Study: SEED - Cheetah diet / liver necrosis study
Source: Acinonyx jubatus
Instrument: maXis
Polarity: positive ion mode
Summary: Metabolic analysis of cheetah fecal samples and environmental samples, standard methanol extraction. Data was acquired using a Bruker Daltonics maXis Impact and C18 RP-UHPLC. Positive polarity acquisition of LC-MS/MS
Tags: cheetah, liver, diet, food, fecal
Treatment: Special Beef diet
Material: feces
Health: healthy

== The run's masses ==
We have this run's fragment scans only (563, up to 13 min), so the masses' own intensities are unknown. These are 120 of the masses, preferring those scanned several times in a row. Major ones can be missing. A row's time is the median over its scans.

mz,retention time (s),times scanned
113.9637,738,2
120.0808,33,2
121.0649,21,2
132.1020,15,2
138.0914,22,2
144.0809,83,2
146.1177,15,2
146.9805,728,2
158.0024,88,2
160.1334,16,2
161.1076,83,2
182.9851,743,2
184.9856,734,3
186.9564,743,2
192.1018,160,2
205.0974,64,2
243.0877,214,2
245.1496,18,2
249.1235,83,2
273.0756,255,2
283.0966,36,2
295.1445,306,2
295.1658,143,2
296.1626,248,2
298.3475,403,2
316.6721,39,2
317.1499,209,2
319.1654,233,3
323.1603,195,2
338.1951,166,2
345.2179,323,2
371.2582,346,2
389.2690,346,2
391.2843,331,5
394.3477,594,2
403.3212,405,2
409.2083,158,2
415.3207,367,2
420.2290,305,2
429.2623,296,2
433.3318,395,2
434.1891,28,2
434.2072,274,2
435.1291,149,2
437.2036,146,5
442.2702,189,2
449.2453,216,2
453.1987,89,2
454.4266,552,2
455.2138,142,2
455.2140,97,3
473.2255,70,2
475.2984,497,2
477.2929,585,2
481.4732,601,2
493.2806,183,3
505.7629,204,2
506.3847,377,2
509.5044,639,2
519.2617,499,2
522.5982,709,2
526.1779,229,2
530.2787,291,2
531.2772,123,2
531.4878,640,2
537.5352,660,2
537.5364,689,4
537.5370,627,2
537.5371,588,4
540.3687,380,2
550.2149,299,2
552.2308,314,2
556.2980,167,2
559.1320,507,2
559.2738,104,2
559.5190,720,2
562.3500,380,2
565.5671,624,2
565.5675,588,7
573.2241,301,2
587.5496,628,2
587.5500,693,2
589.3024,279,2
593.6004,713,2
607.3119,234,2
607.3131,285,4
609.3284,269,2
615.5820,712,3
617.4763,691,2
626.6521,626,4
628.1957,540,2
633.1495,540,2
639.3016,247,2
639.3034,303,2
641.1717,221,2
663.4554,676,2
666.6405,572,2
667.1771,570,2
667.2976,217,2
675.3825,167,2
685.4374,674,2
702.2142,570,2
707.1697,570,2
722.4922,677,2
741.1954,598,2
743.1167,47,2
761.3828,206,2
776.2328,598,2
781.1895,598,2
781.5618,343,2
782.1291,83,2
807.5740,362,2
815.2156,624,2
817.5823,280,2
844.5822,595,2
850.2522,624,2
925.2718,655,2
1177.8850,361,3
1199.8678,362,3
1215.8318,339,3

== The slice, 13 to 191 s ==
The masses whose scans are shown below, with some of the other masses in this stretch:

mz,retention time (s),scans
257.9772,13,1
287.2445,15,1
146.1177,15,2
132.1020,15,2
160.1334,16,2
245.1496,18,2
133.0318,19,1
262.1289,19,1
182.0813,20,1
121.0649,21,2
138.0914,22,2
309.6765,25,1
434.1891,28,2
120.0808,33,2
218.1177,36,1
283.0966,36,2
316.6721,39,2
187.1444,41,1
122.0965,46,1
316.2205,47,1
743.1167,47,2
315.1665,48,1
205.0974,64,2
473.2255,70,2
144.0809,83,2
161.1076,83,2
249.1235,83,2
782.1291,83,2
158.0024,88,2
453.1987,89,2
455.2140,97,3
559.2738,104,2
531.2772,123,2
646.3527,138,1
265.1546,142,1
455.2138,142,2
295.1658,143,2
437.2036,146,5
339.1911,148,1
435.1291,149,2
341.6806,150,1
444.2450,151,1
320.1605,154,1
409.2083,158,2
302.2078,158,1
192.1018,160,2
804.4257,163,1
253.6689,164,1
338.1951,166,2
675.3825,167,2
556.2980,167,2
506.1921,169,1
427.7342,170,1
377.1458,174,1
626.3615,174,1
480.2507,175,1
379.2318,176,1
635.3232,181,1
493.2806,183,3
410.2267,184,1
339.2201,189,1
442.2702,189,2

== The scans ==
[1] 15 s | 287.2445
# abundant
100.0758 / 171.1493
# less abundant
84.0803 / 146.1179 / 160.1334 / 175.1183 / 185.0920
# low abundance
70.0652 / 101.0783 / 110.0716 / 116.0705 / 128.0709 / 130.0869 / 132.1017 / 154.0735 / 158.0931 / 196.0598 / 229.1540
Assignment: By mass alone: 171.1493 C9H19N2O+, 160.1334 C8H18NO2+, 146.1179 C7H16NO2+, 132.1017 C6H14NO2+, 130.0869 C6H12NO2+, 116.0705 C5H10NO2+, 100.0758 C5H10NO+, 70.0652 C4H8N+. Formula candidates: C14H31N4O2+ 0.20.

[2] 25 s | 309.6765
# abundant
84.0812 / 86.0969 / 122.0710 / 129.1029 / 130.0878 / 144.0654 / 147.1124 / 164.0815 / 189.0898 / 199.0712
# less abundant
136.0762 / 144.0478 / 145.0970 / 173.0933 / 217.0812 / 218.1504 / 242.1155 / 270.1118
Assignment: By mass alone: 86.0969 C5H12N+, 84.0812 C5H10N+.

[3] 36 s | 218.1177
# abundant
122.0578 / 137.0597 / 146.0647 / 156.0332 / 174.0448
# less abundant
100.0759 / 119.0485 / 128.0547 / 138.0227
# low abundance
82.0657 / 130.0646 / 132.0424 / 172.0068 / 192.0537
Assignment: By mass alone: 100.0759 C5H10NO+, 82.0657 C5H8N+.

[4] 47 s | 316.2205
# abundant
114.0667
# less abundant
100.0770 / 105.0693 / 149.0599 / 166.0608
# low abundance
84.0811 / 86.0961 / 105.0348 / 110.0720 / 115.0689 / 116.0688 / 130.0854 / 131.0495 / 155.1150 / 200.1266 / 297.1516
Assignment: By mass alone: 114.0667 C4H8N3O+, 86.0961 C5H12N+, 84.0811 C5H10N+.

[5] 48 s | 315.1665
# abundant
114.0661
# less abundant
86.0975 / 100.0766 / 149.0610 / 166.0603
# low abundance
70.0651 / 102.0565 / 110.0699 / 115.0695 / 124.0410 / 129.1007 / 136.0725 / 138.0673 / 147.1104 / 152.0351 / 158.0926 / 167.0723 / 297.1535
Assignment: C13H23N4O5+; most likely C13H22N4O5 as [M+H]+. No structure assigned. A better scan would help confirm this.
Annotated peaks:
  70.0651: C4H8N+
  100.0766: C5H10NO+
  114.0661: C4H8N3O+
  136.0725: C3H10N3O3+
  152.0351: C7H6NO3+
  158.0926: C6H12N3O2+
  166.0603: C7H8N3O2+

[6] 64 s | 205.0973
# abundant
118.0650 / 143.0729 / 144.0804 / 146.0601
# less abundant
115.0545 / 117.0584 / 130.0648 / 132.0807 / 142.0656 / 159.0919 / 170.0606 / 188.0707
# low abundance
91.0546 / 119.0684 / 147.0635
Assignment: Neutral formula C11H12N2O2 ([M+H]+); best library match Tryptophan, SMILES c12ccccc1c(CC(N)C(=O)O)c[nH]2.
Annotated peaks:
  91.0546: C7H7+
  115.0545: C9H7+ (loss of C2H6N2O2)
  118.0650: C8H8N+ from *c1c[nH]c2ccccc12
  130.0648: C9H8N+ indolylmethyl (quinolinium)
  132.0807: C9H10N+ from *Cc1c[nH]c2ccccc12
  142.0656: C10H8N+ (loss of CH5NO2)
  143.0729: C10H9N+•
  144.0804: C10H10N+ (loss of CH3NO2)
  146.0601: C9H8NO+ (loss of C2H5NO)
  159.0919: C10H11N2+ tryptophan immonium
  170.0606: C11H8NO+ (loss of H2O + NH3)
  188.0707: C11H10NO2+ (loss of NH3)

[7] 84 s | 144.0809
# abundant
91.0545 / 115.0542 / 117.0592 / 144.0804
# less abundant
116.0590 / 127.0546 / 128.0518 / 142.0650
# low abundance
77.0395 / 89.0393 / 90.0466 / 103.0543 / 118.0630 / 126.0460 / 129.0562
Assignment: Composition C10H10N+; not identified further.
Annotated peaks:
  77.0395: C6H5+ (loss of C4H5N)
  89.0393: C7H5+ (loss of C3H5N)
  91.0545: C7H7+ (loss of C3H3N)
  103.0543: C8H7+ (loss of C2H3N)
  115.0542: C9H7+ (loss of CH3N)
  127.0546: C10H7+ (loss of NH3)
  144.0804: C10H10N+ (precursor)

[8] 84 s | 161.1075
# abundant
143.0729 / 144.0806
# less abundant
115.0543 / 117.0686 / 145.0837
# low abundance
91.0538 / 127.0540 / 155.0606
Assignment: [M+H]+ of C10H12N2, probably Tryptamine, NCCc1c[nH]c2ccccc12. Class: Indoles and derivatives.
Annotated peaks:
  91.0538: C7H7+ (loss of C3H6N2)
  115.0543: C9H7+ (loss of CH6N2)
  143.0729: C10H9N+•
  144.0806: C10H10N+ (loss of NH3)
Ranked candidates for C10H12N2 [M+H]+:
  Tryptamine, NCCc1c[nH]c2ccccc12 (0.83)
  other (0.17)

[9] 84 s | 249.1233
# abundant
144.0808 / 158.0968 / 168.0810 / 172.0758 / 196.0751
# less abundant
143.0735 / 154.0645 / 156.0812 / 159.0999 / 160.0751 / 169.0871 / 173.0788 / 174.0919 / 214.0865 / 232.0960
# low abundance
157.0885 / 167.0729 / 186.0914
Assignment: C13H17N2O3+; most likely C13H16N2O3 as [M+H]+. No structure assigned.
Annotated peaks:
  143.0735: C10H9N+•
  144.0808: C10H10N+
  154.0645: C11H8N+
  156.0812: C11H10N+ (loss of C2H7NO3)
  158.0968: C11H12N+ (loss of C2H5NO3)
  160.0751: C10H10NO+ (loss of C3H7NO2)
  168.0810: C12H10N+
  172.0758: C11H10NO+ (loss of C2H7NO2)
  174.0919: C11H12NO+ (loss of C2H5NO2)
  186.0914: C12H12NO+ (loss of CH5NO2)
  196.0751: C13H10NO+ (loss of 2 H2O + NH3)
  214.0865: C13H12NO2+ (loss of H2O + NH3)
Ranked candidates for C13H16N2O3 [M+H]+:
  2-amino-3-[2-(2-hydroxyethyl)-1H-indol-3-yl]propanoic acid, NC(Cc1c(CCO)[nH]c2ccccc12)C(=O)O (0.26)
  NC(CC12COCC1Nc1ccccc12)C(=O)O (0.06)
  NC(CC12CCOC1Nc1ccccc12)C(=O)O (0.04)
  NC(CC12OCCC1Nc1ccccc12)C(=O)O (0.04)
  other (0.60)

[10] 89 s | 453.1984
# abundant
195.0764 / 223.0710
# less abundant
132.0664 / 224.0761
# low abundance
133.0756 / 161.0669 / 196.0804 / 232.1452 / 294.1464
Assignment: Ion formula probably C20H29N4O8+.
Annotated peaks:
  132.0664: C5H10NO3+
  133.0756: C8H9N2+
  161.0669: C4H9N4O3+
  195.0764: C9H11N2O3+
  223.0710: C10H11N2O4+
  232.1452: C13H18N3O+

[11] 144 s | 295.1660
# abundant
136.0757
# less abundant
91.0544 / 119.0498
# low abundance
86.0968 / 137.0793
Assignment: C15H22N2O4, seen as [M+H]+. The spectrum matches H-Tyr-Leu-OH, CC(C)CC(NC(=O)C(N)Cc1ccc(O)cc1)C(=O)O (MSI level 2). Ambiguous: H-Tyr-Ile-OH (CCC(C)C(NC(=O)C(N)Cc1ccc(O)cc1)C(=O)O) fits too.
Annotated peaks:
  86.0968: C5H12N+
  91.0544: C7H7+
  119.0498: C8H7O+
  136.0757: C8H10NO+

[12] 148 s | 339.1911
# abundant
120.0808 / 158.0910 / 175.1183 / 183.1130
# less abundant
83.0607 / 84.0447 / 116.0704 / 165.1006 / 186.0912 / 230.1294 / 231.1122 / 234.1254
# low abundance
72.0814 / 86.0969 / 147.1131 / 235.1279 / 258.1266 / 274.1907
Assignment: By mass alone: 147.1131 C6H15N2O2+, 120.0808 C8H10N+, 116.0704 C5H10NO2+, 86.0969 C5H12N+, 84.0447 C4H6NO+, 83.0607 C4H7N2+.

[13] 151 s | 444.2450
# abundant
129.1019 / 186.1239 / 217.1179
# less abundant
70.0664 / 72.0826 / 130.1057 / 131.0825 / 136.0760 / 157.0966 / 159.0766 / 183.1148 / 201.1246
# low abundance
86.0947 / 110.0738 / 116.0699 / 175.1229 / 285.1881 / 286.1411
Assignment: C19H34N5O7+; most likely C19H33N5O7 as [M+H]+. No structure assigned.
Annotated peaks:
  116.0699: C5H10NO2+
  129.1019: C6H13N2O+
  131.0825: C5H11N2O2+
  136.0760: C8H10NO+
  157.0966: C7H13N2O2+
  159.0766: C6H11N2O3+
  175.1229: C11H15N2+
  186.1239: C8H16N3O2+
  217.1179: C9H17N2O4+

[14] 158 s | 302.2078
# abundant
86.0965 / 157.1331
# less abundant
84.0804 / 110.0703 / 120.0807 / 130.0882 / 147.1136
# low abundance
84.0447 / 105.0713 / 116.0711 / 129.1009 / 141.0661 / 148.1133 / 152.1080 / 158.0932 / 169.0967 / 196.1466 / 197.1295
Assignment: C14H28N3O4+; most likely C14H27N3O4 as [M+H]+. No structure assigned. A better scan would help confirm this.
Annotated peaks:
  84.0447: C4H6NO+
  84.0804: C5H10N+
  86.0965: C5H12N+
  116.0711: C5H10NO2+
  120.0807: C8H10N+
  141.0661: C6H9N2O2+
  147.1136: C6H15N2O2+
  152.1080: C9H14NO+
  157.1331: C8H17N2O+
  158.0932: C6H12N3O2+
  169.0967: C8H13N2O2+
  197.1295: C10H17N2O2+

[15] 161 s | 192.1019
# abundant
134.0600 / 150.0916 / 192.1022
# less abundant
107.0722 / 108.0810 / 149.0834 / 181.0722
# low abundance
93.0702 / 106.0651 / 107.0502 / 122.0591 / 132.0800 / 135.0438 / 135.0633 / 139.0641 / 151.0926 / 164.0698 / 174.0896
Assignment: Composition C11H14NO2+; not identified further.
Annotated peaks:
  93.0702: C7H9+ (loss of C4H5NO2)
  106.0651: C7H8N+ (loss of C4H6O2)
  107.0722: C7H9N+•
  108.0810: C7H10N+ (loss of C4H4O2)
  122.0591: C7H8NO+ (loss of C4H6O)
  132.0800: C9H10N+ (loss of C2H4O2)
  134.0600: C8H8NO+ (loss of C3H6O)
  135.0438: C8H7O2+ (loss of C3H7N)
  149.0834: C9H11NO+•
  150.0916: C9H12NO+ (loss of C2H2O)
  164.0698: C9H10NO2+ (loss of C2H4)
  192.1022: C11H14NO2+ (precursor)

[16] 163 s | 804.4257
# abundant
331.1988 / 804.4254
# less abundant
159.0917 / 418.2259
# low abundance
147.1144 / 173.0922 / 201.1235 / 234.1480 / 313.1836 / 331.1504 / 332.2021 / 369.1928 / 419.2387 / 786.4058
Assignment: Ion formula probably C37H58N9O11+.
Annotated peaks:
  159.0917: C10H11N2+
  173.0922: C7H13N2O3+
  201.1235: C9H17N2O3+
  234.1480: C12H18N4O+•
  313.1836: C9H25N6O6+
  369.1928: C20H25N4O3+
  418.2259: C12H32N7O9+
  804.4254: C37H58N9O11+ (precursor)

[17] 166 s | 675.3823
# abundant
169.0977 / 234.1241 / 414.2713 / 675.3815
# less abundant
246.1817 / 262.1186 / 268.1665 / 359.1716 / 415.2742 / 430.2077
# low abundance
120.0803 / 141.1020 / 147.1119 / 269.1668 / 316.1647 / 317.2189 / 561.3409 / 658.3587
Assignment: C32H51N8O8+; most likely C32H50N8O8 as [M+H]+. No structure assigned.
Annotated peaks:
  120.0803: C8H10N+
  141.1020: C7H13N2O+
  169.0977: C8H13N2O2+
  234.1241: C12H16N3O2+
  246.1817: C11H24N3O3+
  262.1186: C13H16N3O3+
  268.1665: C13H22N3O3+
  359.1716: C18H23N4O4+
  414.2713: C19H36N5O5+
  561.3409: C28H45N6O6+
  658.3587: C32H48N7O8+ (loss of NH3)
  675.3815: C32H51N8O8+ (precursor)
Ranked candidates for C32H50N8O8 [M+H]+:
  CC(NC(=O)C1CCCN1C(=O)C(Cc1ccccc1)NC(=O)C(N)CC(N)=O)C(=O)NC(C(=O)NC(CCCCN)C(=O)O)C(C)C (in silico) (0.22)
  other (0.78)

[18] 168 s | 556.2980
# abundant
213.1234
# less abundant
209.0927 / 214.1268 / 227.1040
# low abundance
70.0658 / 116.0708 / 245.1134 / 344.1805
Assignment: C25H42N5O9+; most likely C25H41N5O9 as [M+H]+. No structure assigned.
Annotated peaks:
  70.0658: C4H8N+
  116.0708: C5H10NO2+
  209.0927: C10H13N2O3+
  213.1234: C10H17N2O3+
  245.1134: C10H17N2O5+
Ranked candidates for C25H41N5O9 [M+H]+:
  CC(=O)NC(C(=O)NC(C(=O)NC(C(=O)N1CCCC1C(=O)N1CCCC1C(=O)O)C(C)C)C(C)O)C(C)O (in silico) (0.21)
  other (0.79)

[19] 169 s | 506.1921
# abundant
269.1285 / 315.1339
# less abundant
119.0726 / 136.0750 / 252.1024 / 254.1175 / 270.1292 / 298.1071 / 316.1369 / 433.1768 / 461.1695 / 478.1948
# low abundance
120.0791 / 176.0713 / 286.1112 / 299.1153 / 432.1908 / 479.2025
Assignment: C27H28N3O7+; most likely C27H27N3O7 as [M+H]+. No structure assigned.
Annotated peaks:
  119.0726: C8H9N+•
  136.0750: C8H10NO+
  176.0713: C10H10NO2+
  252.1024: C16H14NO2+
  254.1175: C16H16NO2+
  269.1285: C16H17N2O2+
  298.1071: C17H16NO4+
  315.1339: C17H19N2O4+
  432.1908: C25H26N3O4+ (loss of C2H2O3)
  433.1768: C25H25N2O5+ (loss of C2H3NO2)
  461.1695: C26H25N2O6+ (loss of CH3NO)
Ranked candidates for C27H27N3O7 [M+H]+:
  NC1Cc2ccc(O)c(c2)Oc2ccc(cc2)CC(C(=O)O)NC(=O)C(Cc2ccc(O)cc2)NC1=O (in silico) (0.14)
  NC1Cc2ccc(cc2)Oc2cc(ccc2O)CC(C(=O)O)N=C(O)C(Cc2ccc(O)cc2)N=C1O (in silico) (0.03)
  other (0.83)

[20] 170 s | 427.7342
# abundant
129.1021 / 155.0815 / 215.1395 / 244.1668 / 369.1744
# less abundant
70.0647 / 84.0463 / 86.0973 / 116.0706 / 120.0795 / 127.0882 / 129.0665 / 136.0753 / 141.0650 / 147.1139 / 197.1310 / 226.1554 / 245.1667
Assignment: By mass alone: 155.0815 C7H11N2O2+, 129.1021 C6H13N2O+, 129.0665 C5H9N2O2+, 116.0706 C5H10NO2+, 70.0647 C4H8N+.

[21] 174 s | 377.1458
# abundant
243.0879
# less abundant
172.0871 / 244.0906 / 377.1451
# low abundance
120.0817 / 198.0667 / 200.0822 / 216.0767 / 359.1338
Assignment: C17H20N4O6, seen as [M+H]+; assigned to Riboflavin, Cc1cc2nc3c(=O)[nH]c(=O)nc-3n(CC(O)C(O)C(O)CO)c2cc1C.
Annotated peaks:
  120.0817: C8H10N+
  172.0871: C10H10N3+
  198.0667: C11H8N3O+
  200.0822: C11H10N3O+
  216.0767: C11H10N3O2+
  243.0879: C12H11N4O2+ from *n1c2nc(=O)[nH]c(=O)c-2nc2cc(C)c(C)cc21
  377.1451: C17H21N4O6+ (precursor)
Ranked candidates for C17H20N4O6 [M+H]+:
  Riboflavin, Cc1cc2nc3c(=O)[nH]c(=O)nc-3n(CC(O)C(O)C(O)CO)c2cc1C (0.93)
  other (0.07)

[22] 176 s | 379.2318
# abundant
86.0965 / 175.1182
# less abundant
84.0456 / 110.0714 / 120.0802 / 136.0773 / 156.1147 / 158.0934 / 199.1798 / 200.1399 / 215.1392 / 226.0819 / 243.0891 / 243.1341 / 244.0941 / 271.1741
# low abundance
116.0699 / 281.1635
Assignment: By mass alone: 110.0714 C5H8N3+, 86.0965 C5H12N+.

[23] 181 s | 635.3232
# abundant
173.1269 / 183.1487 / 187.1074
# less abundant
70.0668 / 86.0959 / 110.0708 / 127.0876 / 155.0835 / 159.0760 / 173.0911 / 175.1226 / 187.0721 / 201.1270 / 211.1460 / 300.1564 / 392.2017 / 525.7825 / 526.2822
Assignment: By mass alone: 159.0760 C6H11N2O3+, 110.0708 C5H8N3+.

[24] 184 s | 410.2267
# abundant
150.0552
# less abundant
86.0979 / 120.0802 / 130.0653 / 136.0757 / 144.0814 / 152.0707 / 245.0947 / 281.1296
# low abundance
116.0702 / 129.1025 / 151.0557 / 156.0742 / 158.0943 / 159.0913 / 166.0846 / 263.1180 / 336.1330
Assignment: By mass alone: 159.0913 C10H11N2+, 152.0707 C8H10NO2+, 144.0814 C10H10N+, 136.0757 C8H10NO+, 130.0653 C9H8N+, 129.1025 C6H13N2O+, 116.0702 C5H10NO2+.

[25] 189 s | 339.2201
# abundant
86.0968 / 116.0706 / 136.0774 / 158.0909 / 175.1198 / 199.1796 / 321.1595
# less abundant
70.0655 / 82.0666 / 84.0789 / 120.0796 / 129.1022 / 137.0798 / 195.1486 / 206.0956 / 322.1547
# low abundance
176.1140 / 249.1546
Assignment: By mass alone: 129.1022 C6H13N2O+, 116.0706 C5H10NO2+, 86.0968 C5H12N+, 70.0655 C4H8N+.

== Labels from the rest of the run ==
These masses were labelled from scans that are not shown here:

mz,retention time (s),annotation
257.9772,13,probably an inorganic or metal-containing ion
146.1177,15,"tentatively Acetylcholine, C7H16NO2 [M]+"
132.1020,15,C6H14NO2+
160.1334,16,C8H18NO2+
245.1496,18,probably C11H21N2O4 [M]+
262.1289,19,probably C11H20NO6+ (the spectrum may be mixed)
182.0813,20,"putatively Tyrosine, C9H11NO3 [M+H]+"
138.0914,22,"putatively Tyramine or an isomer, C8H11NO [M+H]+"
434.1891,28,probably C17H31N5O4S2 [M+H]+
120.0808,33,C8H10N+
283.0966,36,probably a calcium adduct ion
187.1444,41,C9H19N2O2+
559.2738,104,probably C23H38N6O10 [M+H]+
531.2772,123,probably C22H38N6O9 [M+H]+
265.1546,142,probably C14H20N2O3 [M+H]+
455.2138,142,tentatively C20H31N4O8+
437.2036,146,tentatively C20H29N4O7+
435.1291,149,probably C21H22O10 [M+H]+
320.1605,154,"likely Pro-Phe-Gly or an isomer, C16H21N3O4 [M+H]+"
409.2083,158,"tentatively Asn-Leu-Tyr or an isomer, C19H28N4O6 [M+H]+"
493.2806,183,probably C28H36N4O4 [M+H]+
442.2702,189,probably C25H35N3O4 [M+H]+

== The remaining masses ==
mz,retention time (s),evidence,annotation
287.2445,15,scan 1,unknown
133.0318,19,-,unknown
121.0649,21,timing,probably [M+H-NH3]+ of the molecule that gives 138.0914 (putatively Tyramine or an isomer)
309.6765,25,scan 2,unknown
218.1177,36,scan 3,unknown
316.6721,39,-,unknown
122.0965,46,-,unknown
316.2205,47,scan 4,unknown
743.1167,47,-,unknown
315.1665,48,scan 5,probably C13H22N4O5 [M+H]+
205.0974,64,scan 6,"putatively Tryptophan, C11H12N2O2 [M+H]+"
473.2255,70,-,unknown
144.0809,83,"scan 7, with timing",probably [M+H-NH3]+ of the molecule that gives 161.1076 (likely Tryptamine)
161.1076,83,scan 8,"likely Tryptamine, C10H12N2 [M+H]+"
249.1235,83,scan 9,probably C13H16N2O3 [M+H]+
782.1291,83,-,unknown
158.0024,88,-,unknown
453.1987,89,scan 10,tentatively C20H29N4O8+
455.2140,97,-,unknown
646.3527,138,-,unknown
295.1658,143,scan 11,"putatively H-Tyr-Leu-OH or an isomer, C15H22N2O4 [M+H]+"
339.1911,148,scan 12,unknown
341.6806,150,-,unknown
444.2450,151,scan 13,probably C19H33N5O7 [M+H]+
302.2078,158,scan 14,probably C14H27N3O4 [M+H]+
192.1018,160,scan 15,C11H14NO2+
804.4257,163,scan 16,tentatively C37H58N9O11+
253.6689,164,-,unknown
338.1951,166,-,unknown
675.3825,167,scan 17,probably C32H50N8O8 [M+H]+
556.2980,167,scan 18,probably C25H41N5O9 [M+H]+
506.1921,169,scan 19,probably C27H27N3O7 [M+H]+
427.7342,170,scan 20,unknown
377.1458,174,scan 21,"Riboflavin, C17H20N4O6 [M+H]+"
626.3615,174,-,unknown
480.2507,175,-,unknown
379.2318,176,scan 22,unknown
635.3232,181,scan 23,unknown
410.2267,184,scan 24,unknown
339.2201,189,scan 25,unknown

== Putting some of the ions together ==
- At 22 s, 2 masses probably come from one molecule, putatively Tyramine or an isomer (C8H11NO): 138.0914 [M+H]+ and 121.0649 [M+H-NH3]+.
- At 83 s, 2 masses probably come from one molecule, likely Tryptamine (C10H12N2): 161.1076 [M+H]+ and 144.0809 [M+H-NH3]+.